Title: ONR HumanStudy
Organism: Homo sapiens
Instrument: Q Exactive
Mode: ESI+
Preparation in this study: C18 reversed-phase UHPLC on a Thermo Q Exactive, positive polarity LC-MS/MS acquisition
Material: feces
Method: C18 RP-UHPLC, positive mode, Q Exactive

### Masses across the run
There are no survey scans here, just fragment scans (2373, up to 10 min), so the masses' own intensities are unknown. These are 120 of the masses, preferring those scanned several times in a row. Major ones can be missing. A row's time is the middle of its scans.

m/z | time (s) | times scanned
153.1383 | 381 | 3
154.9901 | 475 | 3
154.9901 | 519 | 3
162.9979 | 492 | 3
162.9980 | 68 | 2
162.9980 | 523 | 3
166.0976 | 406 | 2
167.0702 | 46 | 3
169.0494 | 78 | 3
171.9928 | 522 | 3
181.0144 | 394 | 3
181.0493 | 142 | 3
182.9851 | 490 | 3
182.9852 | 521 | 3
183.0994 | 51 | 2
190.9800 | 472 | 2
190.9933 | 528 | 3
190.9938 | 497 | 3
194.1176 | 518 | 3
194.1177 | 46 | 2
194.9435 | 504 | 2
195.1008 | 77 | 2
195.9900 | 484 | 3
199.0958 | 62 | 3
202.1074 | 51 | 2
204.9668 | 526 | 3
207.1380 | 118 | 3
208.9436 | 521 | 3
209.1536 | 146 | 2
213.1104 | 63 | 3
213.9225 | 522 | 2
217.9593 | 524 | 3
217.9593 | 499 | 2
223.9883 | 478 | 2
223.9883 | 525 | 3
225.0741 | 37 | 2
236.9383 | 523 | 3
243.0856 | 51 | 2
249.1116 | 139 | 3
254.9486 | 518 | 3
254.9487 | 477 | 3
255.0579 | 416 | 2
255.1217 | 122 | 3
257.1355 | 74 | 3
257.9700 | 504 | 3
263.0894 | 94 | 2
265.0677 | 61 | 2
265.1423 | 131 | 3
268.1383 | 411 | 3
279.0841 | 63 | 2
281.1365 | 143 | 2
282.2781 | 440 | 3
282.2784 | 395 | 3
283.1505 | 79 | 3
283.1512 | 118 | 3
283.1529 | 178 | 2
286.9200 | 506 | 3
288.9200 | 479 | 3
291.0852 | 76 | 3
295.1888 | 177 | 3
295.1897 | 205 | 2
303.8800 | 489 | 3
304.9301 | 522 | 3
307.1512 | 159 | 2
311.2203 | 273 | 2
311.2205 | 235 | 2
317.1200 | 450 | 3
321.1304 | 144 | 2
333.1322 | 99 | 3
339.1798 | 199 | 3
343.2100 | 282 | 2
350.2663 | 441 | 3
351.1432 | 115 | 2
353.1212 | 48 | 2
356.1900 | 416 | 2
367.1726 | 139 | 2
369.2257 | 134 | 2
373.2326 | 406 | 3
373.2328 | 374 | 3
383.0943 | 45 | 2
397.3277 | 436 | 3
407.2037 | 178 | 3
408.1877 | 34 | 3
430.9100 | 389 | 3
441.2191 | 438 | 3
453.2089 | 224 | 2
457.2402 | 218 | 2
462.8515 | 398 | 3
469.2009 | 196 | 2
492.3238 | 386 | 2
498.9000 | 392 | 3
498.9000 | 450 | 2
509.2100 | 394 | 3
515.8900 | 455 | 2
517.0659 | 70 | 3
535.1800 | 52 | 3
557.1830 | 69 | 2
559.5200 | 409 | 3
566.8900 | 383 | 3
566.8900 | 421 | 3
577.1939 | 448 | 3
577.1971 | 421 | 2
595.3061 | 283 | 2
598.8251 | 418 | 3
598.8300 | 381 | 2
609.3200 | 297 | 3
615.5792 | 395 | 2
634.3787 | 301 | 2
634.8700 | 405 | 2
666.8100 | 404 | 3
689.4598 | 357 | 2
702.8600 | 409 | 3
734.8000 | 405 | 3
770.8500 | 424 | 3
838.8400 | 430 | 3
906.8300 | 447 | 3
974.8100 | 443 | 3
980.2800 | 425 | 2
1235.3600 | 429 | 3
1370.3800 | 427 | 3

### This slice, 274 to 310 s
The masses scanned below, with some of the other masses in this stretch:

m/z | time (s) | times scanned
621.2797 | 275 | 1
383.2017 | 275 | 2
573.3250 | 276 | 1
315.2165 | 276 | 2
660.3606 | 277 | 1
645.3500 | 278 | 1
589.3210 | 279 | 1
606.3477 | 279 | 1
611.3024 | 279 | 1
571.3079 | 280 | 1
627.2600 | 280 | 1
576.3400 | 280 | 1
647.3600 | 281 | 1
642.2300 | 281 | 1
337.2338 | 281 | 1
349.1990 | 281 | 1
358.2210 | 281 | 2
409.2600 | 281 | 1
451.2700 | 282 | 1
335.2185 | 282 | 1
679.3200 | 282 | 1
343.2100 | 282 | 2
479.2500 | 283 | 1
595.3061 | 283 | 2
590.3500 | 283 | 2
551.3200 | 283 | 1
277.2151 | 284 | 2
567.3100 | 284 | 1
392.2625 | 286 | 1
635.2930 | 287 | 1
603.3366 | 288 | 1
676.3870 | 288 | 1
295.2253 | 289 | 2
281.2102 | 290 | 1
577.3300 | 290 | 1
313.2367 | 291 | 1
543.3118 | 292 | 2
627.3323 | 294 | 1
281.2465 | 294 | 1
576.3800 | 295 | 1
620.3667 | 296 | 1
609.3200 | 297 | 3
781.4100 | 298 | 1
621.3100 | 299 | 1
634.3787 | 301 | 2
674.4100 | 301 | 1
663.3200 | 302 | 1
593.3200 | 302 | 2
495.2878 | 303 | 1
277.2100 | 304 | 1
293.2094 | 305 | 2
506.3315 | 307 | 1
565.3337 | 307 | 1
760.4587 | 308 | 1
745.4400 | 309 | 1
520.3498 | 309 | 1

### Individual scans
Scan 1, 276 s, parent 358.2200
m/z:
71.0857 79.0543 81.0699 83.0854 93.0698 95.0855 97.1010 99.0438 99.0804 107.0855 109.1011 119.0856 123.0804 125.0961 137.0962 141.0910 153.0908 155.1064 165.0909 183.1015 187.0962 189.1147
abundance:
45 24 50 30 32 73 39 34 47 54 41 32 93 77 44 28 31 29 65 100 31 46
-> Ion formula C18H32NO6+; adduct and structure open. Confidence 0.97.
Peak formulas, by exact mass:
187.0962 C9H15O4+
183.1015 C10H15O3+
165.0909 C10H13O2+
155.1064 C9H15O2+
141.0910 C8H13O2+
137.0962 C9H13O+
119.0856 C9H11+
109.1011 C8H13+
107.0855 C8H11+
99.0804 C6H11O+
99.0438 C5H7O2+
97.1010 C7H13+
95.0855 C7H11+
93.0698 C7H9+
83.0854 C6H11+
81.0699 C6H9+
79.0543 C6H7+
71.0857 C5H11+

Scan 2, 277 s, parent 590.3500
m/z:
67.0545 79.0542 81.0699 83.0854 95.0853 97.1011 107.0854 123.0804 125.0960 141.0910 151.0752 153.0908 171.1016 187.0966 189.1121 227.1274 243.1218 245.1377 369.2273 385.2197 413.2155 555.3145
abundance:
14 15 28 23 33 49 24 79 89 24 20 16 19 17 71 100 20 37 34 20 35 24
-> Best ion formula, uncertain: C29H52NO11+. Confidence 0.67.
Peak formulas, by exact mass:
555.3145 C29H47O10+
413.2155 C21H33O8+
385.2197 C20H33O7+
369.2273 C20H33O6+
245.1377 C12H21O5+
243.1218 C12H19O5+
227.1274 C12H19O4+
189.1121 C9H17O4+
187.0966 C9H15O4+
171.1016 C9H15O3+
151.0752 C9H11O2+
141.0910 C8H13O2+
107.0854 C8H11+
97.1011 C7H13+
95.0853 C7H11+
83.0854 C6H11+
81.0699 C6H9+
79.0542 C6H7+
67.0545 C5H7+

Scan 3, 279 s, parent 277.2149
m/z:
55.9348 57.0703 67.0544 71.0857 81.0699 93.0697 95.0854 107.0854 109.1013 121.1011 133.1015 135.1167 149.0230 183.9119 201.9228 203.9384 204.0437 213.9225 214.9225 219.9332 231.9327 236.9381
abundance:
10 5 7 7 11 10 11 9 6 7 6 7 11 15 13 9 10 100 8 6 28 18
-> Best ion formula, uncertain: C18H29O2+. Some main peaks are unassigned, so the spectrum may be mixed.

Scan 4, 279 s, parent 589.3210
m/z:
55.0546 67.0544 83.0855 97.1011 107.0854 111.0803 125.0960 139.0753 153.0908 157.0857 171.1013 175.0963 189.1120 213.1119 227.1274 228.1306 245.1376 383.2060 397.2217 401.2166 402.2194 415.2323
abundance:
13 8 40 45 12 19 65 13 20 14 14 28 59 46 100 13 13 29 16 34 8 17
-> Best ion formula, uncertain: C29H49O12+.
Peak formulas, by exact mass:
415.2323 C21H35O8+
401.2166 C20H33O8+
397.2217 C21H33O7+
383.2060 C20H31O7+
245.1376 C12H21O5+
227.1274 C12H19O4+
213.1119 C11H17O4+
189.1120 C9H17O4+
175.0963 C8H15O4+
171.1013 C9H15O3+
157.0857 C8H13O3+
139.0753 C8H11O2+
111.0803 C7H11O+
107.0854 C8H11+
97.1011 C7H13+
83.0855 C6H11+
67.0544 C5H7+
55.0546 C4H7+

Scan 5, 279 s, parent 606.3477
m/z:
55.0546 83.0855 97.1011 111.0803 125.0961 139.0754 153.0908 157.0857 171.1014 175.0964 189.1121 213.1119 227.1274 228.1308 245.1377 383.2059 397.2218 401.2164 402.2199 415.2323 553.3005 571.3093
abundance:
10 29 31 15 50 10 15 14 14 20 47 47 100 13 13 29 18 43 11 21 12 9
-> Best ion formula, uncertain: C29H52NO12+.
Peak formulas, by exact mass:
571.3093 C29H47O11+
553.3005 C29H45O10+
415.2323 C21H35O8+
401.2164 C20H33O8+
397.2218 C21H33O7+
383.2059 C20H31O7+
245.1377 C12H21O5+
227.1274 C12H19O4+
213.1119 C11H17O4+
189.1121 C9H17O4+
175.0964 C8H15O4+
171.1014 C9H15O3+
157.0857 C8H13O3+
139.0754 C8H11O2+
111.0803 C7H11O+
97.1011 C7H13+
83.0855 C6H11+
55.0546 C4H7+

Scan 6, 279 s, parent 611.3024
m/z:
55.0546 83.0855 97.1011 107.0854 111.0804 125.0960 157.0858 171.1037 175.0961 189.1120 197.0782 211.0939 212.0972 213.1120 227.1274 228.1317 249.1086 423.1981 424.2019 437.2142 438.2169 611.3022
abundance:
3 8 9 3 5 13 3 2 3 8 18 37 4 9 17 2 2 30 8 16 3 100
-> Best ion formula, uncertain: C29H48NaO12+.
Peak formulas, by exact mass:
611.3022 C29H48NaO12+ (precursor)
249.1086 C12H18NaO4+
227.1274 C12H19O4+
213.1120 C11H17O4+
211.0939 C9H16NaO4+
197.0782 C8H14NaO4+
189.1120 C9H17O4+
175.0961 C8H15O4+
157.0858 C8H13O3+
111.0804 C7H11O+
107.0854 C8H11+
97.1011 C7H13+
83.0855 C6H11+
55.0546 C4H7+

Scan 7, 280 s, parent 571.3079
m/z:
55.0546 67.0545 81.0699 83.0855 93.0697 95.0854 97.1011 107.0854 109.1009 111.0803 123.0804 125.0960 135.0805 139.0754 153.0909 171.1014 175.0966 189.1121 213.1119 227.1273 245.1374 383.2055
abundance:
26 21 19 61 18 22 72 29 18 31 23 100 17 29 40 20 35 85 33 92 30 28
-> C29H47O11+; most likely C29H46O11 as [M+H]+. No structure assigned. Confidence 0.74.
Peak formulas, by exact mass:
383.2055 C20H31O7+
245.1374 C12H21O5+
227.1273 C12H19O4+
213.1119 C11H17O4+
189.1121 C9H17O4+
175.0966 C8H15O4+
171.1014 C9H15O3+
139.0754 C8H11O2+
111.0803 C7H11O+
109.1009 C8H13+
107.0854 C8H11+
97.1011 C7H13+
95.0854 C7H11+
93.0697 C7H9+
83.0855 C6H11+
81.0699 C6H9+
67.0545 C5H7+
55.0546 C4H7+

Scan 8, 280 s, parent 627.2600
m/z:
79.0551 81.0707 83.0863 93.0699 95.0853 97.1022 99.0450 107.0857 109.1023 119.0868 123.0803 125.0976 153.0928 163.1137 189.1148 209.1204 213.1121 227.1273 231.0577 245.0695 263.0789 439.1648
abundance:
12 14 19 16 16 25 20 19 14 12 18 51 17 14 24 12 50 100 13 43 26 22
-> By mass alone: 109.1023 C8H13+, 107.0857 C8H11+, 99.0450 C5H7O2+, 97.1022 C7H13+, 93.0699 C7H9+, 83.0863 C6H11+, 81.0707 C6H9+, 79.0551 C6H7+. Formula: undetermined. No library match.

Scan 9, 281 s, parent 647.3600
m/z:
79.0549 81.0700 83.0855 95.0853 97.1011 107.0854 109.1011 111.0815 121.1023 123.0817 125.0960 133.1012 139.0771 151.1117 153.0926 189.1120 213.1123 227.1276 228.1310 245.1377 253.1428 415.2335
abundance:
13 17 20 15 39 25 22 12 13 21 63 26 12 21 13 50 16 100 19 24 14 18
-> Best ion formula, uncertain: C32H55O13+. Confidence 0.59.
Peak formulas, by exact mass:
415.2335 C21H35O8+
253.1428 C14H21O4+
245.1377 C12H21O5+
227.1276 C12H19O4+
213.1123 C11H17O4+
189.1120 C9H17O4+
151.1117 C10H15O+
133.1012 C10H13+
111.0815 C7H11O+
109.1011 C8H13+
107.0854 C8H11+
97.1011 C7H13+
95.0853 C7H11+
83.0855 C6H11+
81.0700 C6H9+
79.0549 C6H7+

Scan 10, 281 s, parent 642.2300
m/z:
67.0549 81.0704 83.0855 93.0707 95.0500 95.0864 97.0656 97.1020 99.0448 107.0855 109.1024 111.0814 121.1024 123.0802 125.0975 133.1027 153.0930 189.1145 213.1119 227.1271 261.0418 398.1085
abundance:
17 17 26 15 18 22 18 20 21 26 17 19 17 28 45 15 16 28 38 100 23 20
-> By mass alone: 111.0814 C7H11O+, 109.1024 C8H13+, 107.0855 C8H11+, 97.1020 C7H13+, 95.0864 C7H11+, 95.0500 C6H7O+, 93.0707 C7H9+, 83.0855 C6H11+, 81.0704 C6H9+, 67.0549 C5H7+. Formula: undetermined. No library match.

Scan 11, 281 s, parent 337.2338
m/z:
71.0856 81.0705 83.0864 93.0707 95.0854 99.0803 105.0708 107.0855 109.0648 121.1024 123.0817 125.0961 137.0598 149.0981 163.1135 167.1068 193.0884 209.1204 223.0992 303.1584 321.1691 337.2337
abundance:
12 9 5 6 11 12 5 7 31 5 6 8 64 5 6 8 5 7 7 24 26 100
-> Best ion formula, uncertain: C20H33O4+. This scan alone may not settle the call. Confidence 0.67.
Peak formulas, by exact mass:
337.2337 C20H33O4+ (precursor)
167.1068 C10H15O2+
137.0598 C8H9O2+
109.0648 C7H9O+
107.0855 C8H11+
105.0708 C8H9+
99.0803 C6H11O+
95.0854 C7H11+
93.0707 C7H9+
83.0864 C6H11+
81.0705 C6H9+
71.0856 C5H11+

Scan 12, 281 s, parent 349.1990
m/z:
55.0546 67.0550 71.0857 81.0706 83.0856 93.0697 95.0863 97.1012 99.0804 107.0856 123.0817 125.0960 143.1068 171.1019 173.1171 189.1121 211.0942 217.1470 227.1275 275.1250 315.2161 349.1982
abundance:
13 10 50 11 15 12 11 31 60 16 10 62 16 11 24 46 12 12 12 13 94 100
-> Best ion formula, uncertain: C18H30NaO5+. The call may need more than this one scan. Confidence 0.55.
Peak formulas, by exact mass:
349.1982 C18H30NaO5+ (precursor)
275.1250 C14H20NaO4+
227.1275 C12H19O4+
211.0942 C9H16NaO4+
189.1121 C9H17O4+
173.1171 C9H17O3+
171.1019 C9H15O3+
143.1068 C8H15O2+
107.0856 C8H11+
99.0804 C6H11O+
97.1012 C7H13+
95.0863 C7H11+
93.0697 C7H9+
83.0856 C6H11+
81.0706 C6H9+
71.0857 C5H11+
67.0550 C5H7+
55.0546 C4H7+

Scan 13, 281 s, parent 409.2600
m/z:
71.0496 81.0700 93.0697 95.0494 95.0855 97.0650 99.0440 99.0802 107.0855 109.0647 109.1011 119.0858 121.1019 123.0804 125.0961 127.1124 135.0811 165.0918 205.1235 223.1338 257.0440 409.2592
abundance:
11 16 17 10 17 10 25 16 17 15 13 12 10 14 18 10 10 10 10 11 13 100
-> Best ion formula, uncertain: C23H37O6+. The call may need more than this one scan. Confidence 0.54.
Peak formulas, by exact mass:
409.2592 C23H37O6+ (precursor)
223.1338 C13H19O3+
205.1235 C13H17O2+
165.0918 C10H13O2+
127.1124 C8H15O+
119.0858 C9H11+
109.1011 C8H13+
109.0647 C7H9O+
107.0855 C8H11+
99.0802 C6H11O+
99.0440 C5H7O2+
97.0650 C6H9O+
95.0855 C7H11+
95.0494 C6H7O+
93.0697 C7H9+
81.0700 C6H9+
71.0496 C4H7O+

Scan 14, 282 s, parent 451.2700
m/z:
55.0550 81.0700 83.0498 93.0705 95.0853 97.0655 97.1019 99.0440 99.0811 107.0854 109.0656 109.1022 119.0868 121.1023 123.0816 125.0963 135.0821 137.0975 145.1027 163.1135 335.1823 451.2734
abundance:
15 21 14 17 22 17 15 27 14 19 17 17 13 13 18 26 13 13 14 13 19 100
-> By mass alone: 109.1022 C8H13+, 109.0656 C7H9O+, 107.0854 C8H11+, 97.1019 C7H13+, 95.0853 C7H11+, 93.0705 C7H9+, 81.0700 C6H9+, 55.0550 C4H7+. Formula: undetermined. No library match.

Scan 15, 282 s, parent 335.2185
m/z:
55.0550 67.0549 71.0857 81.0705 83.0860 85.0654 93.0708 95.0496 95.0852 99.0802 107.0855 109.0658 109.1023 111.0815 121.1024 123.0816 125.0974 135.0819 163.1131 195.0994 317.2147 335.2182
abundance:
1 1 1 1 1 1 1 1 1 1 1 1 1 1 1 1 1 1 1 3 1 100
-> Ion formula C20H31O4+; adduct and structure open. This scan alone may not settle the call. Confidence 0.93.
Peak formulas, by exact mass:
335.2182 C20H31O4+ (precursor)
163.1131 C11H15O+
111.0815 C7H11O+
109.1023 C8H13+
109.0658 C7H9O+
107.0855 C8H11+
99.0802 C6H11O+
95.0852 C7H11+
95.0496 C6H7O+
93.0708 C7H9+
85.0654 C5H9O+
83.0860 C6H11+
81.0705 C6H9+
71.0857 C5H11+
67.0549 C5H7+
55.0550 C4H7+

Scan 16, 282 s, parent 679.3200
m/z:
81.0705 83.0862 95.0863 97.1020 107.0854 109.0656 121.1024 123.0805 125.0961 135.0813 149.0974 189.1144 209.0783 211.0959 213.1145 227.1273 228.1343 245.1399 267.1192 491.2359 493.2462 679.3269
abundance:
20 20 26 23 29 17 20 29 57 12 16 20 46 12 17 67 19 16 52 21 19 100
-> By mass alone: 109.0656 C7H9O+, 107.0854 C8H11+, 97.1020 C7H13+, 95.0863 C7H11+, 83.0862 C6H11+, 81.0705 C6H9+. Formula: undetermined. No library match.

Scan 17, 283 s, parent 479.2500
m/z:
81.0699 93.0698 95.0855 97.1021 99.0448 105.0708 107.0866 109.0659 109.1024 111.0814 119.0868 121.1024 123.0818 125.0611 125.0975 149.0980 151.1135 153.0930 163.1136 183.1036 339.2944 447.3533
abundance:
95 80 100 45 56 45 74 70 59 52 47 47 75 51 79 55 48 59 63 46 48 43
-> By mass alone: 125.0611 C7H9O2+, 111.0814 C7H11O+, 109.1024 C8H13+, 109.0659 C7H9O+, 107.0866 C8H11+, 105.0708 C8H9+, 97.1021 C7H13+, 95.0855 C7H11+, 93.0698 C7H9+, 81.0699 C6H9+. Formula: undetermined. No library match.

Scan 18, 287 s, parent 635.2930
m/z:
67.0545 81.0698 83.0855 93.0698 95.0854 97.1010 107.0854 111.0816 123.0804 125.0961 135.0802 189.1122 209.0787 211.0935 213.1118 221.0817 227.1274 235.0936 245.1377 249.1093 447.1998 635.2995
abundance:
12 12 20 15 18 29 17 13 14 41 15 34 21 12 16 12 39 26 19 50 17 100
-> By mass alone: 111.0816 C7H11O+, 107.0854 C8H11+, 97.1010 C7H13+, 95.0854 C7H11+, 93.0698 C7H9+, 83.0855 C6H11+, 81.0698 C6H9+, 67.0545 C5H7+. Formula: undetermined. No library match.

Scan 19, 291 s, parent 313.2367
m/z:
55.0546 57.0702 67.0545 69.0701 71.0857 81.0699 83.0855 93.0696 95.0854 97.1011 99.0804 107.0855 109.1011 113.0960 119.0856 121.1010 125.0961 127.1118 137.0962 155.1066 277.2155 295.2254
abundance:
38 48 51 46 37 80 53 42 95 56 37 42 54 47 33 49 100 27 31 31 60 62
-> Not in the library, but it fragments like FA 18:2;O offset by +15.9949 = +O. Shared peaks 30, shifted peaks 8. Formula C18H32O4, [M+H]+. Reads as an extra oxygen (hydroxylated or oxidized form). The link is tentative.
Peak formulas, by exact mass:
295.2254 C18H31O3+
277.2155 C18H29O2+
155.1066 C9H15O2+
137.0962 C9H13O+
127.1118 C8H15O+
119.0856 C9H11+
113.0960 C7H13O+
109.1011 C8H13+
107.0855 C8H11+
99.0804 C6H11O+
97.1011 C7H13+
95.0854 C7H11+
93.0696 C7H9+
83.0855 C6H11+
81.0699 C6H9+
71.0857 C5H11+
69.0701 C5H9+
67.0545 C5H7+
57.0702 C4H9+
55.0546 C4H7+

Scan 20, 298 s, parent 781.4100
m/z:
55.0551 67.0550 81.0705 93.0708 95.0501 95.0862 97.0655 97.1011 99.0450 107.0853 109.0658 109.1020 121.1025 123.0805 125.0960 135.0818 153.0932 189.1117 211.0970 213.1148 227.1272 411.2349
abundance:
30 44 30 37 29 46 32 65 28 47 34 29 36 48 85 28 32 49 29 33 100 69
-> By mass alone: 109.1020 C8H13+, 109.0658 C7H9O+, 107.0853 C8H11+, 99.0450 C5H7O2+, 97.1011 C7H13+, 95.0862 C7H11+, 95.0501 C6H7O+, 93.0708 C7H9+, 81.0705 C6H9+, 67.0550 C5H7+, 55.0551 C4H7+. Formula: undetermined. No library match.

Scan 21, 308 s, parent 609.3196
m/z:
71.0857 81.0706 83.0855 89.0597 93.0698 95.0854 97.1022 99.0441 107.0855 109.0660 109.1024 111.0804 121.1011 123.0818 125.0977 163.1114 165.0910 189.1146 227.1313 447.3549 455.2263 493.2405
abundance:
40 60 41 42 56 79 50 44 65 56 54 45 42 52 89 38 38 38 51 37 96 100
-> Best ion formula, uncertain: C30H50NaO11+. Another ion of the same compound would help confirm this. Confidence 0.64.
Peak formulas, by exact mass:
493.2405 C24H38NaO9+
165.0910 C10H13O2+
163.1114 C11H15O+
111.0804 C7H11O+
109.1024 C8H13+
109.0660 C7H9O+
107.0855 C8H11+
99.0441 C5H7O2+
97.1022 C7H13+
95.0854 C7H11+
93.0698 C7H9+
89.0597 C4H9O2+
83.0855 C6H11+
81.0706 C6H9+
71.0857 C5H11+

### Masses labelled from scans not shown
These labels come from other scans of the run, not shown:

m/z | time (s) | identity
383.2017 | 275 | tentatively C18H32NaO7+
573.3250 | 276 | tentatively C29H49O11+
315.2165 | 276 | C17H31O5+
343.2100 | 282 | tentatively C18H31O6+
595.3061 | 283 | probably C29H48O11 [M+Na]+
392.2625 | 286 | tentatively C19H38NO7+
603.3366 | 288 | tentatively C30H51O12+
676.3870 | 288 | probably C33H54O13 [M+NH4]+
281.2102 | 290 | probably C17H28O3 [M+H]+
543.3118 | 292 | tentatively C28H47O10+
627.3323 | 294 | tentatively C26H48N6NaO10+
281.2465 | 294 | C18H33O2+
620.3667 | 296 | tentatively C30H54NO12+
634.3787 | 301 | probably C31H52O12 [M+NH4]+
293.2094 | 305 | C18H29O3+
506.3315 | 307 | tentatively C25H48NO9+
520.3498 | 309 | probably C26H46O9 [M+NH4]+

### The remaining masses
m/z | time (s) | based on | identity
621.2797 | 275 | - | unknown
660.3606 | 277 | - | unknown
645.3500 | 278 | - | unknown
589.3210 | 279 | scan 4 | tentatively C29H49O12+
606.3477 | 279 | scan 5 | tentatively C29H52NO12+
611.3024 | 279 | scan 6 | tentatively C29H48NaO12+
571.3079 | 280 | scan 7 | probably C29H46O11 [M+H]+
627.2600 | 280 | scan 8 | unknown
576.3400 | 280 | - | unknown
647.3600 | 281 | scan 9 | tentatively C32H55O13+
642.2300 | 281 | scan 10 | unknown
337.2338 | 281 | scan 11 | tentatively C20H33O4+
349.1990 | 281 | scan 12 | tentatively C18H30NaO5+
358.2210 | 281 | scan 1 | C18H32NO6+
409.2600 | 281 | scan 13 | tentatively C23H37O6+
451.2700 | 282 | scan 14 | unknown
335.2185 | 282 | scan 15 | probably C20H31O4+
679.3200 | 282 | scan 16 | unknown
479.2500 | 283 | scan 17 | unknown
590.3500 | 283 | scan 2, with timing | probably [M+NH4]+ of the molecule that gives 595.3061 (C29H48O11)
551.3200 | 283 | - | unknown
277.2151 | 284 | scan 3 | tentatively C18H29O2+ (the spectrum may be mixed)
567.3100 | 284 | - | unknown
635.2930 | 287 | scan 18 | unknown
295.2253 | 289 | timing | probably [M+H-H2O]+ of the molecule that gives 313.2367 (C18H32O4)
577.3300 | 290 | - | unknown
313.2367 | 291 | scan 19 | probably C18H32O4 [M+H]+
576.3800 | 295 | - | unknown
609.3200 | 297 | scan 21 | tentatively C30H50NaO11+
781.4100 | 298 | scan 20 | unknown
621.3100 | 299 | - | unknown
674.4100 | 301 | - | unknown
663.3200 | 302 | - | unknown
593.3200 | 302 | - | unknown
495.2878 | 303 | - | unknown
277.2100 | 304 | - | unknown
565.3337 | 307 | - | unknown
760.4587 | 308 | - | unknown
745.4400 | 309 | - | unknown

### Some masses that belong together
- At 283 s, 2 masses probably come from one molecule, C29H48O11: 595.3061 [M+Na]+ and 590.3500 [M+NH4]+.
- At 291 s, 2 masses probably come from one molecule, C18H32O4: 313.2367 [M+H]+ and 295.2253 [M+H-H2O]+.